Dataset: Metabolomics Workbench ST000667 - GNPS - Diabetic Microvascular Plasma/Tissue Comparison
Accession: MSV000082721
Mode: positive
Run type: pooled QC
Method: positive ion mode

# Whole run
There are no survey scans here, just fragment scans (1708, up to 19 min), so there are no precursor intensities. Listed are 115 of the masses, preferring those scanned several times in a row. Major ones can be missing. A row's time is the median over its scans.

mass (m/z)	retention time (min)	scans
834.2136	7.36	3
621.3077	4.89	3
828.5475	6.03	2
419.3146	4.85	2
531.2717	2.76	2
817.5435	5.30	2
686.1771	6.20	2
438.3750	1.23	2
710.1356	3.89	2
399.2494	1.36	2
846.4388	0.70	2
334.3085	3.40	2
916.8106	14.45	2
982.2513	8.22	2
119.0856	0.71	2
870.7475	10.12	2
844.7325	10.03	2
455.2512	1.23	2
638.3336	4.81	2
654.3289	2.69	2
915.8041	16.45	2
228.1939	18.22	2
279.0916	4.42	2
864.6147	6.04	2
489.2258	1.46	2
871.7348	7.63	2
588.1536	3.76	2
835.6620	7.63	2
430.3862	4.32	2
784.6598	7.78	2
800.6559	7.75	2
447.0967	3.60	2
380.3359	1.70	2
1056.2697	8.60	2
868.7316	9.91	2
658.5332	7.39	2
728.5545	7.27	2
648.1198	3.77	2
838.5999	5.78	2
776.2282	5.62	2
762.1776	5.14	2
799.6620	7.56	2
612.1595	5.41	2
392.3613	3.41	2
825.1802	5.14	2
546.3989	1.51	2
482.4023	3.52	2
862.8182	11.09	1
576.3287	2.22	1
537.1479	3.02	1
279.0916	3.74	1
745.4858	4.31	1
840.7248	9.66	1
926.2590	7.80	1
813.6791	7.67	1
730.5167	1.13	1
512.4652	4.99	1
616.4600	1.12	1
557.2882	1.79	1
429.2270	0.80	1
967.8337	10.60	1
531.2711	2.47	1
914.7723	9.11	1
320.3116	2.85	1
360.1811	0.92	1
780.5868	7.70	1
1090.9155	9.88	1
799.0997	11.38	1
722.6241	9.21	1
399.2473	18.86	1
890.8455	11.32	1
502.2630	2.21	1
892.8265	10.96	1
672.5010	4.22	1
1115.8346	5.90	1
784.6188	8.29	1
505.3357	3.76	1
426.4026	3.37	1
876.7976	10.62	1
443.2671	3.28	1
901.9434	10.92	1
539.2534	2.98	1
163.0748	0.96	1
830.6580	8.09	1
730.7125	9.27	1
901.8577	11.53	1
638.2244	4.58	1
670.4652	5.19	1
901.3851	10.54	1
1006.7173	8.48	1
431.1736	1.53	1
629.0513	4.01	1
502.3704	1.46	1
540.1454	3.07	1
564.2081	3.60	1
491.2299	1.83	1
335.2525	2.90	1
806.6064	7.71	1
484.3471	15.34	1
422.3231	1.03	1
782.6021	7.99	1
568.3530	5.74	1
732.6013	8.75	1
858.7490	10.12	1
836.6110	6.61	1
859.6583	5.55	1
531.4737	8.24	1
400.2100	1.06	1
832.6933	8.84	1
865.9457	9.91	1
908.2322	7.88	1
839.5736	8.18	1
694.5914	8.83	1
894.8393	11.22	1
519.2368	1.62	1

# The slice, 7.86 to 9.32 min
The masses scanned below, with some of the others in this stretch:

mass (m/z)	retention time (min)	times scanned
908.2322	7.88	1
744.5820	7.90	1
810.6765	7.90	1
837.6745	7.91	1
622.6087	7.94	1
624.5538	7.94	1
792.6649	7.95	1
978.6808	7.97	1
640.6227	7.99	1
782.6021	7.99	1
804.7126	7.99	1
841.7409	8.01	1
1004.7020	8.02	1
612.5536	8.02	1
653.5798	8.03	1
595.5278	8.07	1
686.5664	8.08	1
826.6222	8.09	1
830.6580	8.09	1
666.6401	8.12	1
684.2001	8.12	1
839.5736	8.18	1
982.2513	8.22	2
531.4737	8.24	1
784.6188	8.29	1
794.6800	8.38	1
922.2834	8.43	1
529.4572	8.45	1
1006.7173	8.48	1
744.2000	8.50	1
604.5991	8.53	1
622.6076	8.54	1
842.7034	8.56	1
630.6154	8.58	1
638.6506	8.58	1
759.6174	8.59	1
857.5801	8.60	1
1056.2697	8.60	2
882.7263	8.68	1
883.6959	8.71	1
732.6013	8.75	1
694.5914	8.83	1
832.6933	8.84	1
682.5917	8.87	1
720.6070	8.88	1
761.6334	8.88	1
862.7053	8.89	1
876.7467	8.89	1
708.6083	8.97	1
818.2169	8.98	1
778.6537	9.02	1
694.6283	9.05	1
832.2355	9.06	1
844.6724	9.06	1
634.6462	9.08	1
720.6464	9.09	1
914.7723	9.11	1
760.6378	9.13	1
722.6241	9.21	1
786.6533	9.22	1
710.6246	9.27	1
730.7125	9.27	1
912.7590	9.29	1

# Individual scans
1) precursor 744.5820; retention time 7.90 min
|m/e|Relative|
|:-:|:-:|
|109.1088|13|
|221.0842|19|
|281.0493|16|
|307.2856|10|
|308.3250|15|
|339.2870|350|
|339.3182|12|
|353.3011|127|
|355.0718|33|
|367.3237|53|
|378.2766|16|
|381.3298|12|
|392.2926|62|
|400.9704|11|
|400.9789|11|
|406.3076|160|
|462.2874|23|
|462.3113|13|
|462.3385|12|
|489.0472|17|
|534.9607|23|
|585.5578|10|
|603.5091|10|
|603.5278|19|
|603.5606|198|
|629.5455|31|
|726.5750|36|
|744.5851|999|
Ion C42H83NO7P+, likely [M+H]+ of C42H82NO7P; structure open. Confidence 0.96.
Annotated peaks: 339.2870 = C21H39O3+; 726.5750 = C42H81NO6P+; 744.5851 = C42H83NO7P+ (precursor)

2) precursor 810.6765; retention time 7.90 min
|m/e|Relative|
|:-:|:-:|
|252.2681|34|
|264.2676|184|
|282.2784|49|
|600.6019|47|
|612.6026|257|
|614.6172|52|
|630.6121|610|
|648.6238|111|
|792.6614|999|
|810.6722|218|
Ion formula C48H92NO8+; adduct and structure open. Confidence 1.00.
Annotated peaks: 264.2676 = C18H34N+; 282.2784 = C18H36NO+; 648.6238 = C42H82NO3+; 810.6722 = C48H92NO8+ (precursor)

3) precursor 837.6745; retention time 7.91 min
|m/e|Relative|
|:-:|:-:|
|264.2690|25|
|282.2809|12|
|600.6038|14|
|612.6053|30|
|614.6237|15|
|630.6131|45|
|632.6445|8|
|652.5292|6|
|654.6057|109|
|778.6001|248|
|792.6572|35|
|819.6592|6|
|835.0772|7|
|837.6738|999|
Tentative composition C47H95N2NaO6P+.

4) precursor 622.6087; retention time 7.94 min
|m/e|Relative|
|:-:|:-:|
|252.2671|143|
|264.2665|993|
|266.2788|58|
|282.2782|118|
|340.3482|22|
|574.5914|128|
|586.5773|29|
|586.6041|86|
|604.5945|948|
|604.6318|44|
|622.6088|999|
Fragments are those of a ceramide. Mass fits Cer 18:1;O2/22:0, C40H79NO3, as [M+H]+.
Annotated peaks: 252.2671 = C17H34N+; 264.2665 = C18H34N+; 282.2782 = C18H36NO+; 574.5914 = C39H76NO+; 622.6088 = C40H80NO3+ (precursor)

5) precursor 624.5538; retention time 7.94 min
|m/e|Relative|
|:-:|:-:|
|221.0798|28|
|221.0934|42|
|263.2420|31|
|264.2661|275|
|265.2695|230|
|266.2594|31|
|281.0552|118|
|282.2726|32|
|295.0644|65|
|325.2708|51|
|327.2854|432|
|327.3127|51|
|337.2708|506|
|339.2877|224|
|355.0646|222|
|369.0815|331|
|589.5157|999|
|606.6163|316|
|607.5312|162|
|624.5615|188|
[M+NH4]+ of DG 35:2, C38H70O5 (rule-based lipid annotation).
Annotated peaks: 325.2708 = C20H37O3+; 337.2708 = C21H37O3+; 339.2877 = C21H39O3+; 589.5157 = C38H69O4+; 607.5312 = C38H71O5+; 624.5615 = C38H74NO5+ (precursor)

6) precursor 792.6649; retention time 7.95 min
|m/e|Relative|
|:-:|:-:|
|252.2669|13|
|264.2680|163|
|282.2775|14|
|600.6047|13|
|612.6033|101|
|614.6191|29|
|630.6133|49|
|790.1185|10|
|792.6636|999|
Tentatively the lipid HexCer 42:2;O2 (C48H91NO8, [M+H-H2O]+). Confidence 0.60.
Annotated peaks: 252.2669 = C17H34N+; 264.2680 = C18H34N+; 282.2775 = C18H36NO+; 600.6047 = C41H78NO+; 614.6191 = C42H80NO+; 630.6133 = C42H80NO2+; 792.6636 = C48H90NO7+ (precursor)

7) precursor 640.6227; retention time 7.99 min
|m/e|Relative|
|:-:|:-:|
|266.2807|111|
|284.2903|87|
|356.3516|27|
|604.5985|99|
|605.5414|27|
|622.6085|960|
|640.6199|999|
C40H81NO4, seen as [M+H]+: Cer 40:0;O3.
Annotated peaks: 356.3516 = C22H46NO2+; 604.5985 = C40H78NO2+; 622.6085 = C40H80NO3+; 640.6199 = C40H82NO4+ (precursor)

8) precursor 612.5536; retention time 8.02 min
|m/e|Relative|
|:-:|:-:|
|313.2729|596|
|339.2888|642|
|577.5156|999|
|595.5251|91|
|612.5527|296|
Lipid: DG 16:0_18:1 (C37H70O5, [M+NH4]+). Double-bond positions are not determined.
Annotated peaks: 313.2729 = C19H37O3+; 339.2888 = C21H39O3+; 577.5156 = C37H69O4+; 595.5251 = C37H71O5+; 612.5527 = C37H74NO5+ (precursor)

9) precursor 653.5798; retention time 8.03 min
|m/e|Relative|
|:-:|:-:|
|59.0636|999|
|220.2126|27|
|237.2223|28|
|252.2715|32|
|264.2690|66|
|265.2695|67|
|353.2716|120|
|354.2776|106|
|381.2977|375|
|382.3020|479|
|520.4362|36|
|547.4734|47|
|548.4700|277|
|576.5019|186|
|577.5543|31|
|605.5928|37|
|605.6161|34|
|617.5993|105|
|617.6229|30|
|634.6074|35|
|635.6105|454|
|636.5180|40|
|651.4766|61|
Ion formula C39H77N2O5+; adduct and structure open. Another ion of the same compound would help confirm this.

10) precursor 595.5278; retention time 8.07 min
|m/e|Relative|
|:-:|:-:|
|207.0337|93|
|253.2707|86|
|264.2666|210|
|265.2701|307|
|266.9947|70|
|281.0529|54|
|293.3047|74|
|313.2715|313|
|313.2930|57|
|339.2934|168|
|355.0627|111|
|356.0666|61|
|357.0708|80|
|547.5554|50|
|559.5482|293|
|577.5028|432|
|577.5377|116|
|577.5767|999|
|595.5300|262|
Comes out with scan 8, and together they fit one molecule, C37H70O5, as [M+NH4]+ there and [M+H]+ here. The ion is then C37H71O5+.

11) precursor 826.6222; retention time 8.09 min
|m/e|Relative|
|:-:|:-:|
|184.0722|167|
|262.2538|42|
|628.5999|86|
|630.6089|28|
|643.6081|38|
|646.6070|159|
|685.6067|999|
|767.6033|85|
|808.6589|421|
Formula only (level 4): ion C47H89NO8P+; adduct uncertain.
Annotated peaks: 184.0722 = C5H15NO4P+; 262.2538 = C18H32N+; 628.5999 = C42H78NO2+

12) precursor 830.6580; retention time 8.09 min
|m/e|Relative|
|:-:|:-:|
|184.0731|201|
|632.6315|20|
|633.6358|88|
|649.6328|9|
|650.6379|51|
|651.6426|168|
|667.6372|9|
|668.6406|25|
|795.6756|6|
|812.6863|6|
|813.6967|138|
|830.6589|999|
Fragments are those of a phosphatidylcholine. Mass fits PC 39:1, C47H92NO8P, as [M+H]+.
Annotated peaks: 184.0731 = C5H15NO4P+; 632.6315 = C42H82NO2+; 633.6358 = C46H81+; 649.6328 = C46H81O+; 651.6426 = C46H83O+; 667.6372 = C46H83O2+; 830.6589 = C47H93NO8P+ (precursor)

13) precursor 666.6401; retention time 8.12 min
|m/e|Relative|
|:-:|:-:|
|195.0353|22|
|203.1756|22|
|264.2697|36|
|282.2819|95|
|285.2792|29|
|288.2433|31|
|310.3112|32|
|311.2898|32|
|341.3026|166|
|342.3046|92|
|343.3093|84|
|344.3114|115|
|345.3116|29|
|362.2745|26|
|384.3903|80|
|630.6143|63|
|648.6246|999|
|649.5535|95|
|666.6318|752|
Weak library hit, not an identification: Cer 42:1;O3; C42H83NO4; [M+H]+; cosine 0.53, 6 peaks. Tentative formulas, best first: C42H84NO4+ 0.26.

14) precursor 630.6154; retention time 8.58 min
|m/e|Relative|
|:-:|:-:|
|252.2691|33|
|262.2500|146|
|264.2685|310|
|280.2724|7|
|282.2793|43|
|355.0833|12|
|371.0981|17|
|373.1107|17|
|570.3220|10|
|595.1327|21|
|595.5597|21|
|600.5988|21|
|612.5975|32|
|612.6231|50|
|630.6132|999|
Tentative composition C42H80NO2+. This spectrum alone may not be enough to confirm it. Confidence 0.52.
Annotated peaks: 252.2691 = C17H34N+; 264.2685 = C18H34N+; 282.2793 = C18H36NO+; 630.6132 = C42H80NO2+ (precursor)

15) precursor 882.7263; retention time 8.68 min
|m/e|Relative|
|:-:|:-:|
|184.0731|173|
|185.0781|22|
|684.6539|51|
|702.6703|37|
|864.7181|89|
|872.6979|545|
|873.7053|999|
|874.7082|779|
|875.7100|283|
Tentative composition C52H101NO7P+. Some main peaks are unassigned, so the spectrum may be mixed.

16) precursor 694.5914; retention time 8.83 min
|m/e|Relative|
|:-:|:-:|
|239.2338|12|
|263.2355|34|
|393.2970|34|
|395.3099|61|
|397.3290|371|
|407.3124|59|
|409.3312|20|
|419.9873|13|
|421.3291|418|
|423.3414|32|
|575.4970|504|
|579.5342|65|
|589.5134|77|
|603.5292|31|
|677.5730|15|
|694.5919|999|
Ion formula C42H80NO6+; adduct and structure open. Confidence 0.98. Likely class: Glycerolipids.
Annotated peaks: 263.2355 = C18H31O+; 393.2970 = C24H41O4+; 397.3290 = C24H45O4+; 407.3124 = C25H43O4+; 421.3291 = C26H45O4+; 579.5342 = C37H71O4+; 603.5292 = C39H71O4+; 694.5919 = C42H80NO6+ (precursor)

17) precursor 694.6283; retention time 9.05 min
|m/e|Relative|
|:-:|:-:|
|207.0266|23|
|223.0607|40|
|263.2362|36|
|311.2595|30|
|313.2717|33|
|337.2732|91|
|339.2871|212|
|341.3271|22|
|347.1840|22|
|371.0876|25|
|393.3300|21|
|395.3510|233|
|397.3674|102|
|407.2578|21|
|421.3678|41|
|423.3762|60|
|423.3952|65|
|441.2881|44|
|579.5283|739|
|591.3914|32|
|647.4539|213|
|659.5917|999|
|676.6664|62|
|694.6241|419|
DG 40:2, C43H80O5, [M+NH4]+; diacylglycerol by its class-specific fragments.
Annotated peaks: 337.2732 = C21H37O3+; 339.2871 = C21H39O3+; 395.3510 = C25H47O3+; 397.3674 = C25H49O3+; 421.3678 = C27H49O3+; 659.5917 = C43H79O4+

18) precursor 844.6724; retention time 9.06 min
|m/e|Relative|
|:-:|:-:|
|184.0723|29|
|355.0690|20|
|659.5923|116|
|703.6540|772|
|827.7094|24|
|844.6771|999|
Lipid: PE 43:1 (C48H94NO8P, [M+H]+). Sum composition; the individual chains are not resolved.
Annotated peaks: 659.5923 = C43H79O4+; 844.6771 = C48H95NO8P+ (precursor)

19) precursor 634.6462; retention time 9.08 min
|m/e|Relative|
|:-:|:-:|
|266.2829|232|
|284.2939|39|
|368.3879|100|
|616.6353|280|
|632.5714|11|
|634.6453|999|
Ion formula C42H84NO2+; adduct and structure open. Confidence 1.00.
Annotated peaks: 266.2829 = C18H36N+; 284.2939 = C18H38NO+; 368.3879 = C24H50NO+; 616.6353 = C42H82NO+; 634.6453 = C42H84NO2+ (precursor)

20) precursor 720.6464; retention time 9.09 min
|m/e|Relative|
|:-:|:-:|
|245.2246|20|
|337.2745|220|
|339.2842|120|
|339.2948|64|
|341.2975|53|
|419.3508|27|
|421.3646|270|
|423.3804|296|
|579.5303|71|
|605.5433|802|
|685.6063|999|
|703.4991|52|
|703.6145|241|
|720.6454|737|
Ion formula C45H86NO5+; adduct and structure open. This scan alone may not settle the call.

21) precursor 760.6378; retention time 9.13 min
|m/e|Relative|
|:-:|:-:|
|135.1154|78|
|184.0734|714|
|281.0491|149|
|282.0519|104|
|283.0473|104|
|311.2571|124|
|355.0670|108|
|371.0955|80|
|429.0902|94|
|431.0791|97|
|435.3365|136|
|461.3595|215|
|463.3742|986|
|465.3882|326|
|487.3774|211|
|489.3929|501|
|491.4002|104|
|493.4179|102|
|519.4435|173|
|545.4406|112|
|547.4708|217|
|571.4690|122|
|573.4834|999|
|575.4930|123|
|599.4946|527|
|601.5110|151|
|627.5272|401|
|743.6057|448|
Formula only (level 4): ion C47H86NO6+; adduct uncertain.
Annotated peaks: 135.1154 = C10H15+; 311.2571 = C19H35O3+; 461.3595 = C29H49O4+; 463.3742 = C29H51O4+; 487.3774 = C31H51O4+; 489.3929 = C31H53O4+; 519.4435 = C33H59O4+; 547.4708 = C35H63O4+; 571.4690 = C37H63O4+; 573.4834 = C37H65O4+

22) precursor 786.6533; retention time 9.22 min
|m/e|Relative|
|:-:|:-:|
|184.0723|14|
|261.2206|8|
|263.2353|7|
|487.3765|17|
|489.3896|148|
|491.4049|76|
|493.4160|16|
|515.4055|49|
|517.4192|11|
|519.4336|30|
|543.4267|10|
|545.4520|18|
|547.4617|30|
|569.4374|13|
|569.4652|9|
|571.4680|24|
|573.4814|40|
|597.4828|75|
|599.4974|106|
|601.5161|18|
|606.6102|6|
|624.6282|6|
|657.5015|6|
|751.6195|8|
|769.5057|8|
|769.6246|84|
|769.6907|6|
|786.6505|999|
Precursor ion composition C49H88NO6+; no structure assigned.
Annotated peaks: 261.2206 = C18H29O+; 263.2353 = C18H31O+; 487.3765 = C31H51O4+; 489.3896 = C31H53O4+; 515.4055 = C33H55O4+; 545.4520 = C35H61O4+; 571.4680 = C37H63O4+; 597.4828 = C39H65O4+; 601.5161 = C39H69O4+; 624.6282 = C40H82NO3+; 751.6195 = C49H83O5+; 786.6505 = C49H88NO6+ (precursor)

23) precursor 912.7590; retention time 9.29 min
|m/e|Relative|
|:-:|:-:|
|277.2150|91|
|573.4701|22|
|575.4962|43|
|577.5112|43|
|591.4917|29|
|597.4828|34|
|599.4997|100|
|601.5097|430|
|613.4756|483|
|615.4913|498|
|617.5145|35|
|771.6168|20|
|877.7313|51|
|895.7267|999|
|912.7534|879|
Formula only (level 4): ion C57H102NO7+; adduct uncertain.
Annotated peaks: 277.2150 = C18H29O2+; 599.4997 = C39H67O4+; 877.7313 = C57H97O6+; 912.7534 = C57H102NO7+ (precursor)

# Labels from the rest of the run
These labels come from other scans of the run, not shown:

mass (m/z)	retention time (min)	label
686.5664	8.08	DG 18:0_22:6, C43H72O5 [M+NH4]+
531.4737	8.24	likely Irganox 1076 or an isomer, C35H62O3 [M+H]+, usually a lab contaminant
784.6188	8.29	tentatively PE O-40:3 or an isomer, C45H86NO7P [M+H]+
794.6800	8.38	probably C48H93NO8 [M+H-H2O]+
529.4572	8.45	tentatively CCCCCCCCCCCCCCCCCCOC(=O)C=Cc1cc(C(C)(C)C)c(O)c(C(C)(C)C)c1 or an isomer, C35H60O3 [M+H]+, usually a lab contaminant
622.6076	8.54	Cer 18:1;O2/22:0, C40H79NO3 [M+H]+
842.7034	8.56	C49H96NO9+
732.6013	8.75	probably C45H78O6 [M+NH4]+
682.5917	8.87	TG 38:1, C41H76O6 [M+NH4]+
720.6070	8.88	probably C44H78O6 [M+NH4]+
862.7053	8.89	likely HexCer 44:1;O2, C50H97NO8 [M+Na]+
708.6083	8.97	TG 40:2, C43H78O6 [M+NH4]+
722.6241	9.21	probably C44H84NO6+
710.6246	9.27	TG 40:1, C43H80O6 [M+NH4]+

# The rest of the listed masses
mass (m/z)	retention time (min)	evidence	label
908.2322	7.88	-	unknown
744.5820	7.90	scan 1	probably C42H82NO7P [M+H]+
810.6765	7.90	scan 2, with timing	probably [M+H]+ of the molecule that gives 792.6649 (tentatively HexCer 42:2;O2)
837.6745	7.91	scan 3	tentatively C47H95N2NaO6P+
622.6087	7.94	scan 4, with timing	Cer 18:1;O2/22:0, C40H79NO3 [M+H]+, though it may just be [M+H-H2O]+ of the molecule that gives 640.6227 (putatively Cer 40:0;O3)
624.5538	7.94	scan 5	DG 35:2, C38H70O5 [M+NH4]+
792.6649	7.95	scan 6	tentatively HexCer 42:2;O2, C48H91NO8 [M+H-H2O]+
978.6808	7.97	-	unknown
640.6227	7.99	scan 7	putatively Cer 40:0;O3, C40H81NO4 [M+H]+
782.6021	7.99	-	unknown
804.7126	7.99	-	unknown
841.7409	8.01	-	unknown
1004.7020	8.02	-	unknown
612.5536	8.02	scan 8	DG 16:0_18:1, C37H70O5 [M+NH4]+
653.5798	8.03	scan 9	probably C39H77N2O5+
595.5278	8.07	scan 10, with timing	probably [M+H]+ of the molecule that gives 612.5536 (DG 16:0_18:1)
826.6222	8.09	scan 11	C47H89NO8P+
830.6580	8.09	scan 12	PC 39:1, C47H92NO8P [M+H]+
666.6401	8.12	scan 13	unknown
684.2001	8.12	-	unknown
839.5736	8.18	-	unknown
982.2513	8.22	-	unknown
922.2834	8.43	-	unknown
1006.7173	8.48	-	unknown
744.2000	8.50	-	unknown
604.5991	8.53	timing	probably [M+H-H2O]+ of the molecule that gives 622.6076 (Cer 18:1;O2/22:0)
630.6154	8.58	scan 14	tentatively C42H80NO2+
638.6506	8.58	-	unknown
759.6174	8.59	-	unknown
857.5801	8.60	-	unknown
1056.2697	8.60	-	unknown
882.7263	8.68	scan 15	tentatively C52H101NO7P+ (the spectrum may be mixed)
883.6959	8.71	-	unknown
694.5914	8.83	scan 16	C42H80NO6+
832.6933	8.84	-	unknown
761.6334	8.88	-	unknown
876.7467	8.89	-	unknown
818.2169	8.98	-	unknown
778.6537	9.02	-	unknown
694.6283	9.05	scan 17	DG 40:2, C43H80O5 [M+NH4]+
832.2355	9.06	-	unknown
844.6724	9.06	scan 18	PE 43:1, C48H94NO8P [M+H]+
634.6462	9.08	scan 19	C42H84NO2+
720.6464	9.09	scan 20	probably C45H86NO5+
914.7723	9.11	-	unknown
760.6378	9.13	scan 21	C47H86NO6+
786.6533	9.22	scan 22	C49H88NO6+
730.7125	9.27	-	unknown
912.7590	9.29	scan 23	C57H102NO7+

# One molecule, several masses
- At 7.95 min, 2 masses probably come from one molecule, tentatively HexCer 42:2;O2 (C48H91NO8): 792.6649 [M+H-H2O]+ and 810.6765 [M+H]+.
- At 8.02 min, 2 masses probably come from one molecule, DG 16:0_18:1 (C37H70O5): 612.5536 [M+NH4]+ and 595.5278 [M+H]+.
- At 8.54 min, 2 masses probably come from one molecule, Cer 18:1;O2/22:0 (C40H79NO3): 622.6076 [M+H]+ and 604.5991 [M+H-H2O]+.